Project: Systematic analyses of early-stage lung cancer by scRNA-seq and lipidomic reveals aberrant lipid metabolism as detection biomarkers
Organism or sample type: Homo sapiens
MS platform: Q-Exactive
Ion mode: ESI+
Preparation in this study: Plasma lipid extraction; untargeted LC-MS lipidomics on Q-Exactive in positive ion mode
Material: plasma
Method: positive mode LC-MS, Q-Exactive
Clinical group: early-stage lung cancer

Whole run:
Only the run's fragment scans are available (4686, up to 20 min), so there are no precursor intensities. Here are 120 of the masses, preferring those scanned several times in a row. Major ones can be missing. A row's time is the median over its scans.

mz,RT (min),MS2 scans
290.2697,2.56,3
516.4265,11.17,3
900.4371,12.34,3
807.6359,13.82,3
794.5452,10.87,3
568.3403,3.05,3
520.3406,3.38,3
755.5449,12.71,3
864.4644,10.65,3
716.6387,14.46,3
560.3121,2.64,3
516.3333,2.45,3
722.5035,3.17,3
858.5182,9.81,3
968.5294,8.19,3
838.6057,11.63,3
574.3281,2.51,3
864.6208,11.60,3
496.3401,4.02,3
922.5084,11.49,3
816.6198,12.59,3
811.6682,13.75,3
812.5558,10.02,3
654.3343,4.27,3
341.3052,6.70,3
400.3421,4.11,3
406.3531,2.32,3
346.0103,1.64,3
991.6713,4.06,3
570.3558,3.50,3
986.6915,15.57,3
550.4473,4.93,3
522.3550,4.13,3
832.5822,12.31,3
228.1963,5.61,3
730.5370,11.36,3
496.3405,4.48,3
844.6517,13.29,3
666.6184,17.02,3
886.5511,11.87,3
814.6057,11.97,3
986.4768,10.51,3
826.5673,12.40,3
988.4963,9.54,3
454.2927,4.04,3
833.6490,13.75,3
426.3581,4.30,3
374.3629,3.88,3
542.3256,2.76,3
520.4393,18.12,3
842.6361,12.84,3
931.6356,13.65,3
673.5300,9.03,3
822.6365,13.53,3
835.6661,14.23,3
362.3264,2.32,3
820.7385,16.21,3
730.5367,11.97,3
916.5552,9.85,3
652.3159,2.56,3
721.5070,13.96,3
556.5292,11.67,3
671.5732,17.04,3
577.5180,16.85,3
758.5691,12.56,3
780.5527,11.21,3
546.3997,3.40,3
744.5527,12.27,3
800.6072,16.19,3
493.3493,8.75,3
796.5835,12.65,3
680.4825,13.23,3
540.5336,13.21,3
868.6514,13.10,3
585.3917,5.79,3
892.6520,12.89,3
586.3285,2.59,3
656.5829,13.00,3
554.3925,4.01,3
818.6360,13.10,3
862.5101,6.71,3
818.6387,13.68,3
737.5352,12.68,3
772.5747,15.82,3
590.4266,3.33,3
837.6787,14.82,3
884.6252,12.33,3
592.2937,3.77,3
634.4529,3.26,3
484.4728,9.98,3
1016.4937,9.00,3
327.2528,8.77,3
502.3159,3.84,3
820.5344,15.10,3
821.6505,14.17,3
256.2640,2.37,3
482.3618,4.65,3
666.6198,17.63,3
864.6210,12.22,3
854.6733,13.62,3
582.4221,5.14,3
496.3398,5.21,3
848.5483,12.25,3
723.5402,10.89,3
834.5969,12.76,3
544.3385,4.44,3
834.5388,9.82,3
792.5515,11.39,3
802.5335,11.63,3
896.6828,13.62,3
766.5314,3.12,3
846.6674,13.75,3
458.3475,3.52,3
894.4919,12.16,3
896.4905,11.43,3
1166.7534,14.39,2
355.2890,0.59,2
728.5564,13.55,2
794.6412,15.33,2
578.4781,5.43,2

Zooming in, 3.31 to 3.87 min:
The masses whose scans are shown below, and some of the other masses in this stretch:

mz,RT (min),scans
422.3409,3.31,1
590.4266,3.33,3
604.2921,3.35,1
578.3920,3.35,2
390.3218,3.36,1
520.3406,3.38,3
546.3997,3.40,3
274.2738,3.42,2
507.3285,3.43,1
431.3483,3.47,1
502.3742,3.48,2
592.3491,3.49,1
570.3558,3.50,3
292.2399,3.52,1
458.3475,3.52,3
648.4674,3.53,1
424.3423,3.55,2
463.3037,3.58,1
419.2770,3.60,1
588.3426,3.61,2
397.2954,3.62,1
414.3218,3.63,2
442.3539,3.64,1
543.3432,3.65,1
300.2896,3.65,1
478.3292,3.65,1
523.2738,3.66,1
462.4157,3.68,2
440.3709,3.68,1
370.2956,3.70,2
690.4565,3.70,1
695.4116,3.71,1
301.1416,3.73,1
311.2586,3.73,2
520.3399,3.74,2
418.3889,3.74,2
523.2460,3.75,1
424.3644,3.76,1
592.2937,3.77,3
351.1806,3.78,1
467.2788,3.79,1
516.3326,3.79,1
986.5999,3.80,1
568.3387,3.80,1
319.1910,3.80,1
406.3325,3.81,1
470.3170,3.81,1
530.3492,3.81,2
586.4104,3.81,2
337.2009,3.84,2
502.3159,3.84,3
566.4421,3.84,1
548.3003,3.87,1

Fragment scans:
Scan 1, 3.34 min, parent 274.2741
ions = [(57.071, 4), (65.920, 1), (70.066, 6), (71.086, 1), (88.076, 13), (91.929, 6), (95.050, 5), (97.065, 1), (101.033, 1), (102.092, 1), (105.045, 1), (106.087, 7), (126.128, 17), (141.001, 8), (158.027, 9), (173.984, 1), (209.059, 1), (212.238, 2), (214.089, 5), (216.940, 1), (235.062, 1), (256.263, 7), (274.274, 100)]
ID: Ion formula C16H36NO2+; adduct and structure open. Class: Fatty Acyls.
Fragment ions: 274.274 precursor | 256.263 C16H34NO+ loss of H2O | 212.238 C14H30N+ loss of C2H6O2 | 97.065 C6H9O+ | 71.086 C5H11+ | 57.071 C4H9+

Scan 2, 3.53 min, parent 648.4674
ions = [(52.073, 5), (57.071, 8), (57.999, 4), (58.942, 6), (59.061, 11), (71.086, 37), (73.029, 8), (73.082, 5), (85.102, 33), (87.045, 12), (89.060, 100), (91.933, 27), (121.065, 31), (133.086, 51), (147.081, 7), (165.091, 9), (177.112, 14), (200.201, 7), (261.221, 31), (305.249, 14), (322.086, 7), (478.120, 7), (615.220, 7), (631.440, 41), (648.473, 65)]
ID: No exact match. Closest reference: Nonoxynol-9, CCCCCCCCCc1ccc(OCCOCCOCCOCCOCCOCCOCCOCCOCCO)cc1 ([M+NH4]+ 634.4525), shifted by +14.0157 (+CH2). 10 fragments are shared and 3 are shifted. Ion C34H66NO10+, neutral C34H62O10. Treat the relationship as a lead only.
Fragment ions: 648.473 precursor | 631.440 C34H63O10+ loss of NH3 | 305.249 C20H33O2+ | 261.221 C18H29O+ | 165.091 C10H13O2+ | 147.081 C10H11O+ | 121.065 C8H9O+ | 87.045 C4H7O2+ | 85.102 C6H13+ | 71.086 C5H11+ | 57.071 C4H9+

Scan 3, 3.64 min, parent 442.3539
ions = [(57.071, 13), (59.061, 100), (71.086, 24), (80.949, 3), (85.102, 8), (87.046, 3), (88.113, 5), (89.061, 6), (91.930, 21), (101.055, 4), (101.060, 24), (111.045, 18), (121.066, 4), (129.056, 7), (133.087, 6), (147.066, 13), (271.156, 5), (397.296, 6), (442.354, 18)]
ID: Tentative composition C25H48NO5+. A better scan would help confirm this. Some main peaks are unassigned, so the spectrum may be mixed.

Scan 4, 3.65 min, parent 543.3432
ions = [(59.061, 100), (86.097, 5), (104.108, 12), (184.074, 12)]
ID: Ion formula C31H47N2O6+; adduct and structure open. Another ion of the same compound would help confirm this.
Fragment ions: 104.108 C5H14NO+ | 86.097 C5H12N+ | 59.061 C2H7N2+

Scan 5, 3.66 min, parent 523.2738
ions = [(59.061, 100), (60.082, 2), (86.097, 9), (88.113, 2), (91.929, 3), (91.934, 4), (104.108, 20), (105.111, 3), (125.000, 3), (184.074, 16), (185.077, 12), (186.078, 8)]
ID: Low-mass fragments fit 104.108 C5H14NO+, 86.097 C5H12N+, 59.061 C2H7N2+. Formula: undetermined. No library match.

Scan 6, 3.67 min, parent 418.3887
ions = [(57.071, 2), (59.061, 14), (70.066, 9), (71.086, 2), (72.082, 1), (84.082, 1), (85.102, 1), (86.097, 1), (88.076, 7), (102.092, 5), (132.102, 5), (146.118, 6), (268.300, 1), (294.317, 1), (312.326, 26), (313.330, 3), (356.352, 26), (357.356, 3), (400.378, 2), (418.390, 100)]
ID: [M+H]+ of C24H51NO4; probably CCCCCCCCCCCCCCCCN(CCOCCO)CCOCCO or a near isomer. Class: Organonitrogen compounds.
Fragment ions: 418.390 precursor | 400.378 C24H50NO3+ loss of H2O | 356.352 C22H46NO2+ loss of C2H6O2 | 312.326 C20H42NO+ | 268.300 C18H38N+ | 146.118 C7H16NO2+ | 132.102 C6H14NO2+ | 102.092 C5H12NO+ | 88.076 C4H10NO+ | 85.102 C6H13+ | 84.082 C5H10N+ | 71.086 C5H11+ | 70.066 C4H8N+ | 57.071 C4H9+

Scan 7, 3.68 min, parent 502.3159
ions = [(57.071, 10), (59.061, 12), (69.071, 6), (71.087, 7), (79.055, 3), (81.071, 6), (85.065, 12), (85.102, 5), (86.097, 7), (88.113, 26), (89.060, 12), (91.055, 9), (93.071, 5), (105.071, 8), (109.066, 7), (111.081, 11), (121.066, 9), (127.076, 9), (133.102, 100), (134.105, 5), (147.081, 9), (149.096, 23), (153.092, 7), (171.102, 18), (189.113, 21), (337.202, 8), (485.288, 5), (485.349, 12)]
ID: Ion formula C29H44NO6+; adduct and structure open.
Fragment ions: 485.288 C29H41O6+ loss of NH3 | 337.202 C19H29O5+ | 189.113 C9H17O4+ | 171.102 C9H15O3+ | 153.092 C9H13O2+ | 149.096 C10H13O+ | 147.081 C10H11O+ | 133.102 C10H13+ | 127.076 C7H11O2+ | 121.066 C8H9O+ | 111.081 C7H11O+ | 109.066 C7H9O+ | 105.071 C8H9+ | 93.071 C7H9+ | 91.055 C7H7+ | 85.102 C6H13+ | 85.065 C5H9O+ | 81.071 C6H9+ | 71.087 C5H11+ | 69.071 C5H9+ | 57.071 C4H9+

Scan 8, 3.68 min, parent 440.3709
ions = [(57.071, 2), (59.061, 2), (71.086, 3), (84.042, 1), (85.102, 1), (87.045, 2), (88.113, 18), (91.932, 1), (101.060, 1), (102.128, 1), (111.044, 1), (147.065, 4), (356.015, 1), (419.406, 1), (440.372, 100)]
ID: Appears at about the same time as scan 6, and together they fit one molecule, C24H51NO4, as [M+H]+ there and [M+Na]+ here. [M+Na]+ of C24H51NO4; probably CCCCCCCCCCCCCCCCN(CCOCCO)CCOCCO or a near isomer. Class: Organonitrogen compounds. Another ion of the same compound would help confirm this.
Fragment ions: 440.372 precursor | 147.065 C6H11O4+ | 111.044 C6H7O2+ | 102.128 C6H16N+ | 101.060 C5H9O2+ | 88.113 C5H14N+ | 87.045 C4H7O2+ | 85.102 C6H13+ | 84.042 C2H7NNaO+ | 71.086 C5H11+ | 57.071 C4H9+

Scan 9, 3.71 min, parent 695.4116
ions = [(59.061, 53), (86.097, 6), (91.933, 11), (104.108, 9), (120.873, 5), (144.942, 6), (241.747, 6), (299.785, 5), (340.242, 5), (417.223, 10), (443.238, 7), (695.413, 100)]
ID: Low-mass fragments fit 104.108 C5H14NO+, 86.097 C5H12N+, 59.061 C2H7N2+. Formula: undetermined. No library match.

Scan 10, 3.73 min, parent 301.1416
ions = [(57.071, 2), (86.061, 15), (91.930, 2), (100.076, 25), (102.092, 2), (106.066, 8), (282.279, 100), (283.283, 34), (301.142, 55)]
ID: Low-mass fragments fit 106.066 C7H8N+, 86.061 C4H8NO+. Formula: undetermined. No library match.

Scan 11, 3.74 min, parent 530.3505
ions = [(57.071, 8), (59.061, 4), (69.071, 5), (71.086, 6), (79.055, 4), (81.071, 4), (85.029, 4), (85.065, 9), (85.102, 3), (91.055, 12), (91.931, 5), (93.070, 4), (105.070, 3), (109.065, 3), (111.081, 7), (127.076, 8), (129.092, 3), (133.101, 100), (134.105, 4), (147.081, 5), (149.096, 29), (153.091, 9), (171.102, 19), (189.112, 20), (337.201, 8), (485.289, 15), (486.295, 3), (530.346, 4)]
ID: Likely formula C31H44O6 ([M+NH4]+, ion C31H48NO6+). Class: Benzene and substituted derivatives.
Fragment ions: 530.346 precursor | 485.289 C29H41O6+ loss of C2H7N | 337.201 C19H29O5+ | 189.112 C9H17O4+ | 171.102 C9H15O3+ | 153.091 C9H13O2+ | 149.096 C10H13O+ | 147.081 C10H11O+ | 133.101 C10H13+ | 127.076 C7H11O2+ | 111.081 C7H11O+ | 91.055 C7H7+ | 85.065 C5H9O+ | 85.029 C4H5O2+ | 81.071 C6H9+ | 71.086 C5H11+ | 69.071 C5H9+ | 57.071 C4H9+

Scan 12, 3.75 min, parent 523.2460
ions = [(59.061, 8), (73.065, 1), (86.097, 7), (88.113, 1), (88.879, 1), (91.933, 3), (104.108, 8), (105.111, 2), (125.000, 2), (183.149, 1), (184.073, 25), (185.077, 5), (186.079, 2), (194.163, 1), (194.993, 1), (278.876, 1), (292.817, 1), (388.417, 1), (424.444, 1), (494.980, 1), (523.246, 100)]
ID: Low-mass fragments fit 104.108 C5H14NO+, 86.097 C5H12N+, 59.061 C2H7N2+. Formula: undetermined. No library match.

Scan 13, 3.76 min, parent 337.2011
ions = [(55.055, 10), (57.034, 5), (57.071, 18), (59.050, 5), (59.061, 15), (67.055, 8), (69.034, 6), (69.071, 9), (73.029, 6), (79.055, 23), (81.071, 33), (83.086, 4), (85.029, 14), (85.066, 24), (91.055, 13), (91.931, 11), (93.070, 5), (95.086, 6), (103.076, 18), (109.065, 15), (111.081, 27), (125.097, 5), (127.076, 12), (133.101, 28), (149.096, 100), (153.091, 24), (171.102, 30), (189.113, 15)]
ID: Likely formula C19H28O5 ([M+H]+, ion C19H29O5+).
Fragment ions: 189.113 C9H17O4+ | 171.102 C9H15O3+ | 153.091 C9H13O2+ | 149.096 C10H13O+ | 133.101 C10H13+ | 127.076 C7H11O2+ | 125.097 C8H13O+ | 111.081 C7H11O+ | 109.065 C7H9O+ | 103.076 C5H11O2+ | 95.086 C7H11+ | 93.070 C7H9+ | 91.055 C7H7+ | 85.066 C5H9O+ | 85.029 C4H5O2+ | 83.086 C6H11+ | 81.071 C6H9+ | 79.055 C6H7+ | 73.029 C3H5O2+ | 69.071 C5H9+ | 69.034 C4H5O+ | 67.055 C5H7+ | 59.050 C3H7O+ | 57.071 C4H9+ | 57.034 C3H5O+ | 55.055 C4H7+

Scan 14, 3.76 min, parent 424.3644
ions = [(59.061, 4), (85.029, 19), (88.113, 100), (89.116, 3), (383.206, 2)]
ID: Tentative composition C22H50NO6+. Class: Organooxygen compounds. A better scan would help confirm this.
Fragment ions: 85.029 C4H5O2+

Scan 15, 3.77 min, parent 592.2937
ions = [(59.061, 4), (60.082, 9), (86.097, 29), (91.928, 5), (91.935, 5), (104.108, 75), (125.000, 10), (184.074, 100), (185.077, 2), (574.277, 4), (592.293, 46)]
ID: Low-mass fragments fit 104.108 C5H14NO+, 86.097 C5H12N+, 60.082 C3H10N+. Formula: undetermined. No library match.

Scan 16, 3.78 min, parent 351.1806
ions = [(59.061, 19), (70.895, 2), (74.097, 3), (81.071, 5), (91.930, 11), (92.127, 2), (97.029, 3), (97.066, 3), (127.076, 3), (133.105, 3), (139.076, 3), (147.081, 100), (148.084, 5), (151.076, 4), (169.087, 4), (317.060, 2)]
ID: Low-mass fragments fit 59.061 C2H7N2+. Candidate ion formulas, none certain: C20H23N4O2+ 0.25. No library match.

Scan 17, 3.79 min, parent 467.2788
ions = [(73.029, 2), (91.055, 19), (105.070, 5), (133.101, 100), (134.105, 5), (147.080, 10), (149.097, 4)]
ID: Tentative composition C29H39O5+.
Fragment ions: 147.080 C10H11O+ | 133.101 C10H13+ | 105.070 C8H9+ | 91.055 C7H7+
Possible structures for C29H40O6 [M+H-H2O]+ (probability): CCCc1ccc(C2OC(C(O)CO)C3OC(c4ccc(CCC)cc4)OC(CCC)C3O2)cc1, p=0.23 | something else, p=0.77

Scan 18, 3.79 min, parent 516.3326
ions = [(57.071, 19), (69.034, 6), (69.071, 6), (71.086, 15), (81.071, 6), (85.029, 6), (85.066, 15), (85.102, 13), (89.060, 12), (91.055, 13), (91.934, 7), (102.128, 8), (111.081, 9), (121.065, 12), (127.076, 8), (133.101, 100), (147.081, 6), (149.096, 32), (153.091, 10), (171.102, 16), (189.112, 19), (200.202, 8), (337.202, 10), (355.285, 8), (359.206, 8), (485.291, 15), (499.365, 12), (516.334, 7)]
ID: Tentative composition C30H46NO6+.
Fragment ions: 516.334 precursor | 485.291 C29H41O6+ loss of CH5N | 355.285 C21H39O4+ | 337.202 C19H29O5+ | 200.202 C12H26NO+ | 189.112 C9H17O4+ | 171.102 C9H15O3+ | 153.091 C9H13O2+ | 149.096 C10H13O+ | 147.081 C10H11O+ | 133.101 C10H13+ | 127.076 C7H11O2+ | 121.065 C8H9O+ | 111.081 C7H11O+ | 91.055 C7H7+ | 85.102 C6H13+ | 85.066 C5H9O+ | 85.029 C4H5O2+ | 81.071 C6H9+ | 71.086 C5H11+ | 69.071 C5H9+ | 69.034 C4H5O+ | 57.071 C4H9+
Possible structures for C30H42O6 [M+NH4]+ (probability): CCCCc1ccc(C2OC(CCC)C3OC(c4ccc(CCC)cc4)OC(C(O)CO)C3O2)cc1 (in silico), p=0.07 | CCCCc1ccc(C2OC(C(O)CO)C3OC(c4ccc(CCC)cc4)OC(CCC)C3O2)cc1 (in silico), p=0.04 | something else, p=0.89

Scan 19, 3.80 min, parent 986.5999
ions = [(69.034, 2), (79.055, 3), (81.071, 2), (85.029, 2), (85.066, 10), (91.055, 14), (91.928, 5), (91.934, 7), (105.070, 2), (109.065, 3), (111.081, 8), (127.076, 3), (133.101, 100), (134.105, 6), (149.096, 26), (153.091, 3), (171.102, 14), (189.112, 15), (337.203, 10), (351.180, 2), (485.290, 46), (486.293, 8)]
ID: [2M+NH4]+ of C29H40O6, probably CCCc1ccc(C2OC(C(O)CO)C3OC(c4ccc(CCC)cc4)OC(CCC)C3O2)cc1. Class: Benzene and substituted derivatives. Another ion of the same compound would help confirm this.
Fragment ions: 337.203 C19H29O5+ | 189.112 C9H17O4+ | 171.102 C9H15O3+ | 149.096 C10H13O+ | 133.101 C10H13+ | 111.081 C7H11O+ | 91.055 C7H7+ benzyl/tropylium | 85.066 C5H9O+

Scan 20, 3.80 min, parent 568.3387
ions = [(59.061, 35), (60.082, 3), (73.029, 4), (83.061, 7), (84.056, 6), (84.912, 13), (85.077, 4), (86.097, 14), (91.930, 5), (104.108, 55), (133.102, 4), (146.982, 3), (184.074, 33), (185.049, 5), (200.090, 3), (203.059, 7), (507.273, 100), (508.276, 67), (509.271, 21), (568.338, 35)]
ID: Tentatively the lipid LPC 22:6 (C30H50NO7P, [M+H]+).
Fragment ions: 568.338 precursor | 509.271 C27H42O7P+ loss of C3H9N | 184.074 C5H15NO4P+ | 133.102 C10H13+ | 104.108 C5H14NO+ | 86.097 C5H12N+ | 73.029 C3H5O2+

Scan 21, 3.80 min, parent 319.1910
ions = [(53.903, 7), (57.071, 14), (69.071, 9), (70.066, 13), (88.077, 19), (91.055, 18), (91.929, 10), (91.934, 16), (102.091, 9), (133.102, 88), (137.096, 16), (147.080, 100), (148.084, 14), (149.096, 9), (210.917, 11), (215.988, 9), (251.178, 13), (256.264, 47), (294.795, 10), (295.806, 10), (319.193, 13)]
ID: Low-mass fragments fit 133.102 C10H13+, 91.055 C7H7+, 88.077 C4H10NO+, 70.066 C4H8N+, 69.071 C5H9+, 57.071 C4H9+. Formula: undetermined. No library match.

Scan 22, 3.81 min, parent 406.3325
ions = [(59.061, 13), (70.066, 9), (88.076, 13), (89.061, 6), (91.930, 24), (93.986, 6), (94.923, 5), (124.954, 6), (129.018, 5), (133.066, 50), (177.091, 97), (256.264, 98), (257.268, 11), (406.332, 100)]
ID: Tentative composition C25H44NO3+. Another ion of the same compound would help confirm this.
Fragment ions: 406.332 precursor | 256.264 C16H34NO+ | 177.091 C11H13O2+ | 133.066 C9H9O+ | 88.076 C4H10NO+ | 70.066 C4H8N+

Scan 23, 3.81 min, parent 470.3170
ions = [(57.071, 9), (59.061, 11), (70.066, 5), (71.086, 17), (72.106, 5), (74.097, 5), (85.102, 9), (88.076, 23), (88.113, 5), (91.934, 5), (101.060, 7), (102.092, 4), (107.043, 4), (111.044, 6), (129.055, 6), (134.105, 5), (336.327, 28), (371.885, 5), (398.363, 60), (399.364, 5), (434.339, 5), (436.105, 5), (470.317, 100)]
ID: Low-mass fragments fit 88.113 C5H14N+, 88.076 C4H10NO+, 85.102 C6H13+, 74.097 C4H12N+, 71.086 C5H11+, 70.066 C4H8N+, 59.061 C2H7N2+, 57.071 C4H9+. Formula: undetermined. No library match.

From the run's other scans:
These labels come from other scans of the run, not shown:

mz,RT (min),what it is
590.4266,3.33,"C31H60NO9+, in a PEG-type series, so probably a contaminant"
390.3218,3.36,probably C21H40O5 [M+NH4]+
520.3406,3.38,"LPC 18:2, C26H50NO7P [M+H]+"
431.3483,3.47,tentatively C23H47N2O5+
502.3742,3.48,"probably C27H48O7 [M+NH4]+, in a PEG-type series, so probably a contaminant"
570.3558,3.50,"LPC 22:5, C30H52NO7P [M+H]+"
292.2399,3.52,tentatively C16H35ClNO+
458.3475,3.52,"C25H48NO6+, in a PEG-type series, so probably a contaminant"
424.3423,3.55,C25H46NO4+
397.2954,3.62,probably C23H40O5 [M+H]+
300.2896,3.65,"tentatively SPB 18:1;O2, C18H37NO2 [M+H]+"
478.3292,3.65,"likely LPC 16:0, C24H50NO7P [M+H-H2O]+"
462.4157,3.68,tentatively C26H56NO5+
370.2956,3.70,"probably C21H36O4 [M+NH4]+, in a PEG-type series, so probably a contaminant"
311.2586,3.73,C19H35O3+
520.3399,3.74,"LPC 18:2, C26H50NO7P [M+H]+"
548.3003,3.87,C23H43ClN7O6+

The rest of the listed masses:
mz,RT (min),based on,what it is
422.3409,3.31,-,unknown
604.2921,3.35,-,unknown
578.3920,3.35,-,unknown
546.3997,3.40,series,"likely a PEG-type polymer or detergent, in a series with steps of C2H4O"
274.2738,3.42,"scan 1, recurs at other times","C16H36NO2+ (perhaps background, or a peak's tail)"
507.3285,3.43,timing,"probably [M+Na]+ of the molecule that gives 502.3742 (C27H48O7), in a PEG-type series, so probably a contaminant"
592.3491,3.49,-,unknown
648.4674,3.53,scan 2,probably C34H62O10 [M+NH4]+
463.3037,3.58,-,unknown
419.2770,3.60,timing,probably [M+Na]+ of the molecule that gives 397.2954 (C23H40O5)
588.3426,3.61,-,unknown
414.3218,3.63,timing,probably [M+NH4]+ of the molecule that gives 397.2954 (C23H40O5)
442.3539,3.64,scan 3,tentatively C25H48NO5+ (the spectrum may be mixed)
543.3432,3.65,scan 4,probably C31H47N2O6+
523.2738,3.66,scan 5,unknown
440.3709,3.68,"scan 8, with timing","probably [M+Na]+ of the molecule that gives 418.3889 (likely CCCCCCCCCCCCCCCCN(CCOCCO)CCOCCO or an isomer), usually a lab contaminant"
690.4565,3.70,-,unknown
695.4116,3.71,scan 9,unknown
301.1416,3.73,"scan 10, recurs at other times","unknown (perhaps background, or a peak's tail)"
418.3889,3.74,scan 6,"likely CCCCCCCCCCCCCCCCN(CCOCCO)CCOCCO or an isomer, C24H51NO4 [M+H]+, usually a lab contaminant"
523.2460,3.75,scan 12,unknown
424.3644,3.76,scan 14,tentatively C22H50NO6+
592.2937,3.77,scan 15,unknown
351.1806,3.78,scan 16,unknown
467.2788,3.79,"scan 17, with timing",probably [M+H-H2O]+ of the molecule that gives 986.5999 (C29H40O6)
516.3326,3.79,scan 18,tentatively C30H46NO6+
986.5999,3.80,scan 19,"likely CCCc1ccc(C2OC(C(O)CO)C3OC(c4ccc(CCC)cc4)OC(CCC)C3O2)cc1, C29H40O6 [2M+NH4]+"
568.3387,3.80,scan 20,"tentatively LPC 22:6, C30H50NO7P [M+H]+"
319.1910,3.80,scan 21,unknown
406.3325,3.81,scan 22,tentatively C25H44NO3+
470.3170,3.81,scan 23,unknown
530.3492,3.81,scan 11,probably C31H44O6 [M+NH4]+
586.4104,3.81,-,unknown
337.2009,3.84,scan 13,probably C19H28O5 [M+H]+
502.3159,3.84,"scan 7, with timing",probably [M+NH4]+ of the molecule that gives 986.5999 (C29H40O6)
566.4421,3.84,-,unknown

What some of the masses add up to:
- At 3.48 min, 2 masses probably come from one molecule, C27H48O7, in a PEG-type series, so probably a contaminant: 502.3742 [M+NH4]+ and 507.3285 [M+Na]+.
- At 3.62 min, 3 masses probably come from one molecule, C23H40O5: 397.2954 [M+H]+, 419.2770 [M+Na]+ and 414.3218 [M+NH4]+.
- At 3.74 min, 2 masses probably come from one molecule, likely CCCCCCCCCCCCCCCCN(CCOCCO)CCOCCO or an isomer (C24H51NO4), usually a lab contaminant: 418.3889 [M+H]+ and 440.3709 [M+Na]+.
- At 3.80 min, 3 masses probably come from one molecule, likely CCCc1ccc(C2OC(C(O)CO)C3OC(c4ccc(CCC)cc4)OC(CCC)C3O2)cc1 (C29H40O6): 986.5999 [2M+NH4]+, 502.3159 [M+NH4]+ and 467.2788 [M+H-H2O]+.